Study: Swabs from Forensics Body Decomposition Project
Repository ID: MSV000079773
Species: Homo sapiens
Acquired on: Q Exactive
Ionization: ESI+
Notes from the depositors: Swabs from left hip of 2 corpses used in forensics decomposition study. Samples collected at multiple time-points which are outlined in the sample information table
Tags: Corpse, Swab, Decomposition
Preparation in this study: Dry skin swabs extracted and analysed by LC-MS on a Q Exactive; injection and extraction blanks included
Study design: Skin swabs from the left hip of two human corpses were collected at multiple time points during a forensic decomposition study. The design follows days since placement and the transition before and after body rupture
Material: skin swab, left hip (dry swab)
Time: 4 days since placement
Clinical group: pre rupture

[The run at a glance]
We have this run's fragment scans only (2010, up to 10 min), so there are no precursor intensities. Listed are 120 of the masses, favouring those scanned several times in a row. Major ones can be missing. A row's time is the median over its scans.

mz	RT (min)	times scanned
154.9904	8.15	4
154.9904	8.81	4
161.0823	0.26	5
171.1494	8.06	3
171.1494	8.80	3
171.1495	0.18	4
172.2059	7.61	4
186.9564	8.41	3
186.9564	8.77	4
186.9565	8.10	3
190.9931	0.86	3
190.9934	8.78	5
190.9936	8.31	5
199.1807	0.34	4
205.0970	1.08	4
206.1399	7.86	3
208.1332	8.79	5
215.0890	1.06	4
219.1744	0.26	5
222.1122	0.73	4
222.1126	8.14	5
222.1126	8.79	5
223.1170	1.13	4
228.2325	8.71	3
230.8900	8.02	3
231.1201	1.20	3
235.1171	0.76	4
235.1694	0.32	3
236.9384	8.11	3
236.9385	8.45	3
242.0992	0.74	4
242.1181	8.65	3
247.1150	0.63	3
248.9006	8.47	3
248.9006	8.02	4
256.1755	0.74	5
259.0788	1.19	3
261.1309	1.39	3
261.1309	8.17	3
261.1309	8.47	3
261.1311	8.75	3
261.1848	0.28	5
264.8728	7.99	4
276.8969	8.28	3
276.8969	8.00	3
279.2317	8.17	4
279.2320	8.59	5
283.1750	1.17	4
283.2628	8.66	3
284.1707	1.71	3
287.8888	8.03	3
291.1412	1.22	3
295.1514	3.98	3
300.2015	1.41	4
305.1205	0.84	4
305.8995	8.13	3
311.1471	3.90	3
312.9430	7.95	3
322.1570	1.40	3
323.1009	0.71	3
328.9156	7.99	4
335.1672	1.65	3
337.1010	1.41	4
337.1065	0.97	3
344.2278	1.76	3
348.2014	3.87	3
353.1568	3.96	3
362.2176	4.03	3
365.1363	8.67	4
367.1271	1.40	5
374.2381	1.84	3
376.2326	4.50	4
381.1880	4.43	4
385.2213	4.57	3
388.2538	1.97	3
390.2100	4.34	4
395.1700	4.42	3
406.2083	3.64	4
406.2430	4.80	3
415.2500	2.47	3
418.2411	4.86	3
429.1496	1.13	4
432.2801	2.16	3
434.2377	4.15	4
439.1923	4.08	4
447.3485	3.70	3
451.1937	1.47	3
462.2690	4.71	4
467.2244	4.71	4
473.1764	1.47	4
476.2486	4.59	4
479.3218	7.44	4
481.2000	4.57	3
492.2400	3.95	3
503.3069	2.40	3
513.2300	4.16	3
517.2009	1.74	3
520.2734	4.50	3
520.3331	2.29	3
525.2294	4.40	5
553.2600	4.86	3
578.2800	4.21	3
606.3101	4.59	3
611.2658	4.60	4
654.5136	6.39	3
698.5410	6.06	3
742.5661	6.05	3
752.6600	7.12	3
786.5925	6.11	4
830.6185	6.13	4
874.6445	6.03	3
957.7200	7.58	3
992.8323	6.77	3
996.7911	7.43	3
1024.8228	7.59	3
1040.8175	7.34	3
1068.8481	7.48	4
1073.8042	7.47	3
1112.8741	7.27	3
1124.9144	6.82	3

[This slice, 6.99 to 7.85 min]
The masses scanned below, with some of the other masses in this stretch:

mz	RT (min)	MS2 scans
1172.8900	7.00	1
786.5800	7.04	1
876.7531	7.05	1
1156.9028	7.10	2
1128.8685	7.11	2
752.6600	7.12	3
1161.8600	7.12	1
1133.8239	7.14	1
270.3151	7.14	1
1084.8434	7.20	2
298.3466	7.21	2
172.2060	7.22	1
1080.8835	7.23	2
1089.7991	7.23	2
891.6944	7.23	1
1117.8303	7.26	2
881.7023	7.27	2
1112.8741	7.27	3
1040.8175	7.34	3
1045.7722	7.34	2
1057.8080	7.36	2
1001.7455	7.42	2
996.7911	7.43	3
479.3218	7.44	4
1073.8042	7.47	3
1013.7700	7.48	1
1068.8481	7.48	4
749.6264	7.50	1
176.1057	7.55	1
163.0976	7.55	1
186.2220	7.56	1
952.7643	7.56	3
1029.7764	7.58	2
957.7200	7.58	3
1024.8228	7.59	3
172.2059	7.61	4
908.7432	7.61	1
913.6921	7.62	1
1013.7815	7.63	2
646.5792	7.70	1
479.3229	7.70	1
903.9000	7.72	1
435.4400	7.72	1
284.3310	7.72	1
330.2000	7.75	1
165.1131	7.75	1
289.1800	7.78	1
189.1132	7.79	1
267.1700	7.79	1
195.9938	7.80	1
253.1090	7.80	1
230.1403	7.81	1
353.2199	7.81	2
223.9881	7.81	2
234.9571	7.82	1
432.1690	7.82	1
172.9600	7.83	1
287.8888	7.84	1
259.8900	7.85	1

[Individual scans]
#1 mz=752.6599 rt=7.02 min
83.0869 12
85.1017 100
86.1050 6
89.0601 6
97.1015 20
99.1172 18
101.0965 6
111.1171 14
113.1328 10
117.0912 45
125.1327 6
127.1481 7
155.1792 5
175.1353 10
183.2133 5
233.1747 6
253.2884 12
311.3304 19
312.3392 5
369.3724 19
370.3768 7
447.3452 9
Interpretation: C42H90NO9+; most likely C42H86O9 as [M+NH4]+. No structure assigned. Class: Organooxygen compounds.
Structure candidates for C42H86O9 [M+NH4]+, most likely first:
  CCCCCCCCCCCCCCCCCCOCC(C)OCC(C)OCC(C)OCC(C)OCC(C)OCC(C)OCC(C)OCC(C)O (in silico), p=20%
  other, p=80%
Annotated peaks:
  85.1017 C6H13+
  97.1015 C7H13+
  99.1172 C7H15+
  101.0965 C6H13O+
  111.1171 C8H15+
  113.1328 C8H17+
  117.0912 C6H13O2+
  125.1327 C9H17+
  127.1481 C9H19+
  155.1792 C11H23+
  175.1353 C12H17N+•
  233.1747 C12H25O4+
  253.2884 C18H37+
  311.3304 C21H43O+
  369.3724 C24H49O2+

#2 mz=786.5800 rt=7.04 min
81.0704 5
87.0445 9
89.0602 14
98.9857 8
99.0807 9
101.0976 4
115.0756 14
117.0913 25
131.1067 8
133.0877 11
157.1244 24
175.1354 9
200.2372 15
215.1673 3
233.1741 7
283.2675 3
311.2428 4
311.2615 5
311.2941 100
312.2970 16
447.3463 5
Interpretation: By mass alone: 89.0602 C4H9O2+, 87.0445 C4H7O2+. No confident formula. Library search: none.

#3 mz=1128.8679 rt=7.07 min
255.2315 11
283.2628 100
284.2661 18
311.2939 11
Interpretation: Best ion formula, uncertain: C60H122NO17+.
Structure candidates for C60H118O17 [M+NH4]+, most likely first:
  CCCCCCCCCCCCCCCC(=O)OCCOCCOCCOCCOCCOCCOCCOCCOCCOCCOCCOCCOCCOCCOC(=O)CCCCCCCCCCCCCCC (in silico), p=14%
  other, p=86%
Annotated peaks:
  255.2315 C16H31O2+
  283.2628 C18H35O2+
  311.2939 C20H39O2+

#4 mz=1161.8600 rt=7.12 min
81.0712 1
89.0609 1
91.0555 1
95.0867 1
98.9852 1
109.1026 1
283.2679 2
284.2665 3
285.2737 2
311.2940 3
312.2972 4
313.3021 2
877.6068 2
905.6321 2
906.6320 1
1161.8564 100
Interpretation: By mass alone: 95.0867 C7H11+, 89.0609 C4H9O2+. Commonly read as 89.0609 (polyethylene glycol unit), though other structures fit. No confident formula. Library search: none.

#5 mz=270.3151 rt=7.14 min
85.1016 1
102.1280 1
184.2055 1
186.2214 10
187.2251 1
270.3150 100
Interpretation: Ion formula C18H40N+; adduct and structure open.
Annotated peaks:
  85.1016 C6H13+
  102.1280 C6H16N+
  184.2055 C12H26N+
  186.2214 C12H28N+
  270.3150 C18H40N+ precursor

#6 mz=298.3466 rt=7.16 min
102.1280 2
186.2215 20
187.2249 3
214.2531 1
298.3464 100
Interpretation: Ion formula C20H44N+; adduct and structure open.
Annotated peaks:
  102.1280 C6H16N+
  186.2215 C12H28N+
  298.3464 C20H44N+ precursor

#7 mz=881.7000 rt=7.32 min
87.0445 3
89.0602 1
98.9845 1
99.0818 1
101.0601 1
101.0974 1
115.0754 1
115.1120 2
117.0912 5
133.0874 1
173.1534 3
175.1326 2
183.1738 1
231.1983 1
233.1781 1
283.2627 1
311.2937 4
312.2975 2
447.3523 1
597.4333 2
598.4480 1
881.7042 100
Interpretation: Best ion formula, uncertain: C50H98NaO10+.
Structure candidates for C50H98O10 [M+Na]+, most likely first:
  CCCCCCCCCCCCCCCCCC(=O)OCCOCCOCCOCCOCCOCCOCCOC(=O)CCCCCCCCCCCCCCCCC, p=45%
  CCCCCCCCCCCCCCCCCC(=O)OCC(COCCOCCOCCOCCOCCOC)OC(=O)CCCCCCCCCCCCCCCCC, p=4%
  other, p=51%
Annotated peaks:
  87.0445 C4H7O2+
  101.0601 C5H9O2+
  101.0974 C6H13O+
  115.0754 C6H11O2+
  115.1120 C7H15O+
  117.0912 C6H13O2+
  173.1534 C10H21O2+
  175.1326 C9H19O3+
  183.1738 C12H23O+
  283.2627 C18H35O2+
  311.2937 C20H39O2+
  597.4333 C32H62NaO8+
  881.7042 C50H98NaO10+ precursor

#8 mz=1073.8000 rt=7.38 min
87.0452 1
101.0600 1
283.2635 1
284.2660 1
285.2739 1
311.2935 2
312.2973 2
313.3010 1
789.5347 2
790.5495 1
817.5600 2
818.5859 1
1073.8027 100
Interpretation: [M+Na]+ of C58H114O15; a weak lead is CCCCCCCCCCCCCCCCCC(=O)OCCOCCOCCOCCOCCOCCOCCOCCOCCOCCOCCOCCOC(=O)CCCCCCCCCCCCCCC or something close to it.

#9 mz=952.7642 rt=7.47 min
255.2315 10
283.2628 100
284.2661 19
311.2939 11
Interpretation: C52H106NO13+; most likely C52H102O13 as [M+NH4]+. No structure assigned.
Structure candidates for C52H102O13 [M+NH4]+, most likely first:
  CCCCCCCCCCCCCCCC(=O)OCCOCCOCCOCCOCCOCCOCCOCCOCCOCCOC(=O)CCCCCCCCCCCCCCC, p=45%
  CCCCCCCCCCCCCCCCCC(=O)OCCOCCOCCOCCOCCOCCOCCOCCOCCOCCOC(=O)CCCCCCCCCCCCC (in silico), p=6%
  other, p=49%
Annotated peaks:
  255.2315 C16H31O2+
  283.2628 C18H35O2+
  311.2939 C20H39O2+

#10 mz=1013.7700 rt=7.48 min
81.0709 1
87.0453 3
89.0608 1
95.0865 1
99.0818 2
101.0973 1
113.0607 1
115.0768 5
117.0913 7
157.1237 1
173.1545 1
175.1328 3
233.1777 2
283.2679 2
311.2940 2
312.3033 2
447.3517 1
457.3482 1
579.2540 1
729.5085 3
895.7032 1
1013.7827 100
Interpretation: By mass alone: 173.1545 C10H21O2+, 113.0607 C6H9O2+, 101.0973 C6H13O+, 95.0865 C7H11+, 89.0608 C4H9O2+, 81.0709 C6H9+. Commonly read as 89.0608 (polyethylene glycol unit), though other structures fit. No confident formula. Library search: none.

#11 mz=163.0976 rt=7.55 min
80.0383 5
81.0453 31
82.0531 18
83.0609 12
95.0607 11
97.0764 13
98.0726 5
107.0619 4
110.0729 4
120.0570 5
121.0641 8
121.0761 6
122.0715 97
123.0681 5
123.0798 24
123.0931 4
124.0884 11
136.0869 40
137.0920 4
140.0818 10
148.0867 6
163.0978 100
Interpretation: Ion formula C8H11N4+; adduct and structure open.
Annotated peaks:
  81.0453 C4H5N2+
  83.0609 C4H7N2+
  95.0607 C5H7N2+
  97.0764 C5H9N2+
  121.0761 C7H9N2+
  122.0715 C6H8N3+
  123.0798 C6H9N3+•
  136.0869 C7H10N3+
  163.0978 C8H11N4+ precursor

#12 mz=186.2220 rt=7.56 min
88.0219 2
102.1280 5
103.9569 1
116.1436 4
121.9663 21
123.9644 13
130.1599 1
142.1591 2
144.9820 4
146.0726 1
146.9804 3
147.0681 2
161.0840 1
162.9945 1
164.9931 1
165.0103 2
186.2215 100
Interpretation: Best ion formula, uncertain: C12H28N+. May be an in-source fragment.

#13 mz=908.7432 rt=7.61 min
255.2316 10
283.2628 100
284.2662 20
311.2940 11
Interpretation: C50H102NO12+; most likely C50H98O12 as [M+NH4]+. No structure assigned.
Structure candidates for C50H98O12 [M+NH4]+, most likely first:
  CCCCCCCCCCCCCCCC(=O)OCCOCCOCCOCCOCCOCCOCCOCCOCCOC(=O)CCCCCCCCCCCCCCC, p=38%
  other, p=62%
Annotated peaks:
  255.2316 C16H31O2+
  283.2628 C18H35O2+
  311.2940 C20H39O2+

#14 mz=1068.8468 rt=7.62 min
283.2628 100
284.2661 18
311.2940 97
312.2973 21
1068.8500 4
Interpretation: This mass peaks at the same time as that of scan 8, and the two masses fit one molecule, C58H114O15, as [M+Na]+ there and [M+NH4]+ here. Likely CCCCCCCCCCCCCCCCCC(=O)OCCOCCOCCOCCOCCOCCOCCOCCOCCOCCOCCOCCOC(=O)CCCCCCCCCCCCCCC or a close isomer (C58H114O15, [M+NH4]+).
Annotated peaks:
  283.2628 C18H35O2+
  311.2940 C20H39O2+
  1068.8500 C58H118NO15+ precursor

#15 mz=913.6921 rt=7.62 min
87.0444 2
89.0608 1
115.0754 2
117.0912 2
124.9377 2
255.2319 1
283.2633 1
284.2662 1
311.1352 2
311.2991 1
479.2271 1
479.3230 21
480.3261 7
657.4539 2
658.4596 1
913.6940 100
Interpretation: Comes out with scan 13, and together they fit one molecule, C50H98O12, as [M+NH4]+ there and [M+Na]+ here. That would make the ion C50H98NaO12+.
Annotated peaks:
  87.0444 C4H7O2+
  115.0754 C6H11O2+
  117.0912 C6H13O2+
  255.2319 C16H31O2+
  283.2633 C18H35O2+
  311.1352 C12H23O9+
  479.3230 C24H47O9+
  657.4539 C34H66NaO10+
  913.6940 C50H98NaO12+ precursor

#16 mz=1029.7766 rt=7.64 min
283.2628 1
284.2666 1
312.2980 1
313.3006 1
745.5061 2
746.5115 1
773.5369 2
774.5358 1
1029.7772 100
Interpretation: [M+Na]+ of C56H110O14; a weak lead is CCCCCCCCCCCCCCCCCC(=O)OCCOCCOCCOCCOCCOCCOCCOCCOCCOCCOCCOC(=O)CCCCCCCCCCCCCCC or something close to it.

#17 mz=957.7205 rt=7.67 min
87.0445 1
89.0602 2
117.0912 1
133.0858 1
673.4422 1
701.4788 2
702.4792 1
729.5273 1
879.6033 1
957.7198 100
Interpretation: This mass peaks at the same time as that of scan 9, and the two masses fit one molecule, C52H102O13, as [M+NH4]+ there and [M+Na]+ here. So this ion is probably C52H102NaO13+.
Annotated peaks:
  87.0445 C4H7O2+
  117.0912 C6H13O2+
  701.4788 C36H70NaO11+
  957.7198 C52H102NaO13+ precursor

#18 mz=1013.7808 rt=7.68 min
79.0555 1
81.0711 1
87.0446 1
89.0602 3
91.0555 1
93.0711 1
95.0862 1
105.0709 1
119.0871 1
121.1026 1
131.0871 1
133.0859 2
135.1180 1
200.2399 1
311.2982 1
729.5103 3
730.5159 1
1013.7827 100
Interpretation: By mass alone: 135.1180 C10H15+, 105.0709 C8H9+, 95.0862 C7H11+, 93.0711 C7H9+, 89.0602 C4H9O2+, 87.0446 C4H7O2+, 81.0711 C6H9+. Commonly read as 89.0602 (polyethylene glycol unit), though other structures fit. No confident formula. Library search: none.

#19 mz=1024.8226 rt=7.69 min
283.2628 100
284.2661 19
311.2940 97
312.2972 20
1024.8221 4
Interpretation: Comes out with scan 16, and together they fit one molecule, C56H110O14, as [M+Na]+ there and [M+NH4]+ here. So this ion is probably C56H114NO14+.
Structure candidates for C56H110O14 [M+NH4]+, most likely first:
  CCCCCCCCCCCCCCCCCC(=O)OCCOCCOCCOCCOCCOCCOCCOCCOCCOCCOCCOC(=O)CCCCCCCCCCCCCCC, p=53%
  other, p=47%
Annotated peaks:
  283.2628 C18H35O2+
  311.2940 C20H39O2+
  1024.8221 C56H114NO14+ precursor

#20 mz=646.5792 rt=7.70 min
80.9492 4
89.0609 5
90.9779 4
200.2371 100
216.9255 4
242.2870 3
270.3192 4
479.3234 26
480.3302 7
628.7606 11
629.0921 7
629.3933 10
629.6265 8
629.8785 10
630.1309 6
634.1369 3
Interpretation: Reads as inorganic or metal-containing ion. A better scan would help confirm this.

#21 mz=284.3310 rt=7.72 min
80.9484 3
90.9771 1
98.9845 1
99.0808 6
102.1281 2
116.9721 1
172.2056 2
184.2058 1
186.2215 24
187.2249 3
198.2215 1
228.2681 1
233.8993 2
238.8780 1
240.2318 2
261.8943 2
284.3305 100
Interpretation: Best ion formula, uncertain: C19H42N+. A better scan would help confirm this.
Annotated peaks:
  102.1281 C6H16N+
  172.2056 C11H26N+
  186.2215 C12H28N+
  198.2215 C13H28N+
  284.3305 C19H42N+ precursor

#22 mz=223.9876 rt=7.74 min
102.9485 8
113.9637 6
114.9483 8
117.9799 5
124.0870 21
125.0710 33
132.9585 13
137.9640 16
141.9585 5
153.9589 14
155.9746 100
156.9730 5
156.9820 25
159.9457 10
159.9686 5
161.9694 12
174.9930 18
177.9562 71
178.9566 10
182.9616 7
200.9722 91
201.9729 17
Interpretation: Reads as inorganic or metal-containing ion.

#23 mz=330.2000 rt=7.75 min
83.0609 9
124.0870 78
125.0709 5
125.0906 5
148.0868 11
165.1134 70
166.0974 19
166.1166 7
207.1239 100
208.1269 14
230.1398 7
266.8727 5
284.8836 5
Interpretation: By mass alone: 148.0868 C8H10N3+, 83.0609 C4H7N2+. No confident formula. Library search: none.

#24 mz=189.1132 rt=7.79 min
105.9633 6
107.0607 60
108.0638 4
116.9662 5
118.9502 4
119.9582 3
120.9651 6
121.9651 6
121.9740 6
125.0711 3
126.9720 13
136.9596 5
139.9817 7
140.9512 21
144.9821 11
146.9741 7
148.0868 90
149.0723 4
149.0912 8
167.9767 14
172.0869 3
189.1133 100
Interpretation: Ion formula C10H13N4+; adduct and structure open.
Annotated peaks:
  107.0607 C6H7N2+
  148.0868 C8H10N3+
  189.1133 C10H13N4+ precursor

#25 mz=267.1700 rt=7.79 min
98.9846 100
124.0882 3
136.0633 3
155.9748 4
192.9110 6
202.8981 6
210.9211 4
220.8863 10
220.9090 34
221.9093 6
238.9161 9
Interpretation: [M+H]+ of C12H27O4P; a weak lead is Tributyl phosphate, CCCCOP(=O)(OCCCC)OCCCC or something close to it.
Structure candidates for C12H27O4P [M+H]+, most likely first:
  Tributyl phosphate, CCCCOP(=O)(OCCCC)OCCCC, p=47%
  Triisobutyl phosphate, CC(C)COP(=O)(OCC(C)C)OCC(C)C, p=4%
  other, p=49%
Annotated peaks:
  98.9846 H4O4P+

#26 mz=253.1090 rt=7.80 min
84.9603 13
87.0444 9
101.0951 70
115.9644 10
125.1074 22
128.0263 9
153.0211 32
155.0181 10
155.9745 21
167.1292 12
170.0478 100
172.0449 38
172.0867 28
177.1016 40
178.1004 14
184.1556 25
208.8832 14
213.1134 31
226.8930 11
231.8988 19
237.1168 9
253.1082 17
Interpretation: By mass alone: 172.0867 C10H10N3+, 125.1074 C7H13N2+, 87.0444 C4H7O2+. Tentative formulas, best first: C14H13N4O+ 0.39. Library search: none.

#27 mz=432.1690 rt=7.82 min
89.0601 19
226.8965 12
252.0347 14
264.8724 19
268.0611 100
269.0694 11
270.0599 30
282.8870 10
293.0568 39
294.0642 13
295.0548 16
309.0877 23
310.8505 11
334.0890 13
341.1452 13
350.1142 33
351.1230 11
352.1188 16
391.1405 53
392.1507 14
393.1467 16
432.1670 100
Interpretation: By mass alone: 89.0601 C4H9O2+. Commonly read as 89.0601 (polyethylene glycol unit), though other structures fit. No confident formula. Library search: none.

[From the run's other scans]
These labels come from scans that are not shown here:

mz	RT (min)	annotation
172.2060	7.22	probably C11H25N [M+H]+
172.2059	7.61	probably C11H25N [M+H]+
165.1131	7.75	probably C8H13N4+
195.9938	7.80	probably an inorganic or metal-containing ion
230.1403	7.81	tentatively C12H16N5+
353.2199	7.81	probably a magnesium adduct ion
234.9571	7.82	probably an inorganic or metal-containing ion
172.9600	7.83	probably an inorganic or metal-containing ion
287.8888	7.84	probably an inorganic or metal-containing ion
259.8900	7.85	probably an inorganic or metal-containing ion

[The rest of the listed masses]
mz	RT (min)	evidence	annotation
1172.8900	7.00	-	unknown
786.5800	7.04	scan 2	unknown
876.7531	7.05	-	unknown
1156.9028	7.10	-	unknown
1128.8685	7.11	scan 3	tentatively C60H122NO17+
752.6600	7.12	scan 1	probably C42H86O9 [M+NH4]+
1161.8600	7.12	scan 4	unknown
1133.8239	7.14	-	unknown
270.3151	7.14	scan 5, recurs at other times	C18H40N+ (perhaps background, or a peak's tail)
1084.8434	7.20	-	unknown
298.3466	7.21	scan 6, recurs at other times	C20H44N+ (perhaps background, or a peak's tail)
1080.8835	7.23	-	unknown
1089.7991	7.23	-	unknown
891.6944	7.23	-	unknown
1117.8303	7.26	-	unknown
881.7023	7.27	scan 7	tentatively C50H98NaO10+
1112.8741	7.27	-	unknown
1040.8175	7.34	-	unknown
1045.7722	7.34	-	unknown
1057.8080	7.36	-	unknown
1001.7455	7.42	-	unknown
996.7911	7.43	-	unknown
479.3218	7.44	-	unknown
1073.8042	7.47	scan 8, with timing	probably [M+Na]+ of the molecule that gives 1068.8481 (C58H114O15), usually a lab contaminant
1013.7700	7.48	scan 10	unknown
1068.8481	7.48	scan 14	likely CCCCCCCCCCCCCCCCCC(=O)OCCOCCOCCOCCOCCOCCOCCOCCOCCOCCOCCOCCOC(=O)CCCCCCCCCCCCCCC or an isomer, C58H114O15 [M+NH4]+, usually a lab contaminant
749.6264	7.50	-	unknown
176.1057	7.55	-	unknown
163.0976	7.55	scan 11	C8H11N4+
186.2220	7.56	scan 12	tentatively C12H28N+
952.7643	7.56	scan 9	probably C52H102O13 [M+NH4]+
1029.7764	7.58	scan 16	tentatively CCCCCCCCCCCCCCCCCC(=O)OCCOCCOCCOCCOCCOCCOCCOCCOCCOCCOCCOC(=O)CCCCCCCCCCCCCCC or an isomer, C56H110O14 [M+Na]+, usually a lab contaminant
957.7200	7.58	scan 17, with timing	probably [M+Na]+ of the molecule that gives 952.7643 (C52H102O13)
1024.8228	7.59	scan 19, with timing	probably [M+NH4]+ of the molecule that gives 1029.7764 (C56H110O14), usually a lab contaminant
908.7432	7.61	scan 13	probably C50H98O12 [M+NH4]+
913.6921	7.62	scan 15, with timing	probably [M+Na]+ of the molecule that gives 908.7432 (C50H98O12)
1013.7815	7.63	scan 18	unknown
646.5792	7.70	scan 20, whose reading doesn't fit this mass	unknown
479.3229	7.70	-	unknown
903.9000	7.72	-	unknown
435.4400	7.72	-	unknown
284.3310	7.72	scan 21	tentatively C19H42N+
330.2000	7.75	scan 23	unknown
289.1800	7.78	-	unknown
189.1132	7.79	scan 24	C10H13N4+
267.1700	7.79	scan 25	tentatively Tributyl phosphate or an isomer, C12H27O4P [M+H]+, usually a lab contaminant
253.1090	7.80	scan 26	unknown
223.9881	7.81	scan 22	probably an inorganic or metal-containing ion
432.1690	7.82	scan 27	unknown

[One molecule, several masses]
- At 7.48 min, 2 masses probably come from one molecule, likely CCCCCCCCCCCCCCCCCC(=O)OCCOCCOCCOCCOCCOCCOCCOCCOCCOCCOCCOCCOC(=O)CCCCCCCCCCCCCCC or an isomer (C58H114O15), usually a lab contaminant: 1068.8481 [M+NH4]+ and 1073.8042 [M+Na]+.
- At 7.56 min, 2 masses probably come from one molecule, C52H102O13: 952.7643 [M+NH4]+ and 957.7200 [M+Na]+.
- At 7.58 min, 2 masses probably come from one molecule, tentatively CCCCCCCCCCCCCCCCCC(=O)OCCOCCOCCOCCOCCOCCOCCOCCOCCOCCOCCOC(=O)CCCCCCCCCCCCCCC or an isomer (C56H110O14), usually a lab contaminant: 1029.7764 [M+Na]+ and 1024.8228 [M+NH4]+.
- At 7.61 min, 2 masses probably come from one molecule, C50H98O12: 908.7432 [M+NH4]+ and 913.6921 [M+Na]+.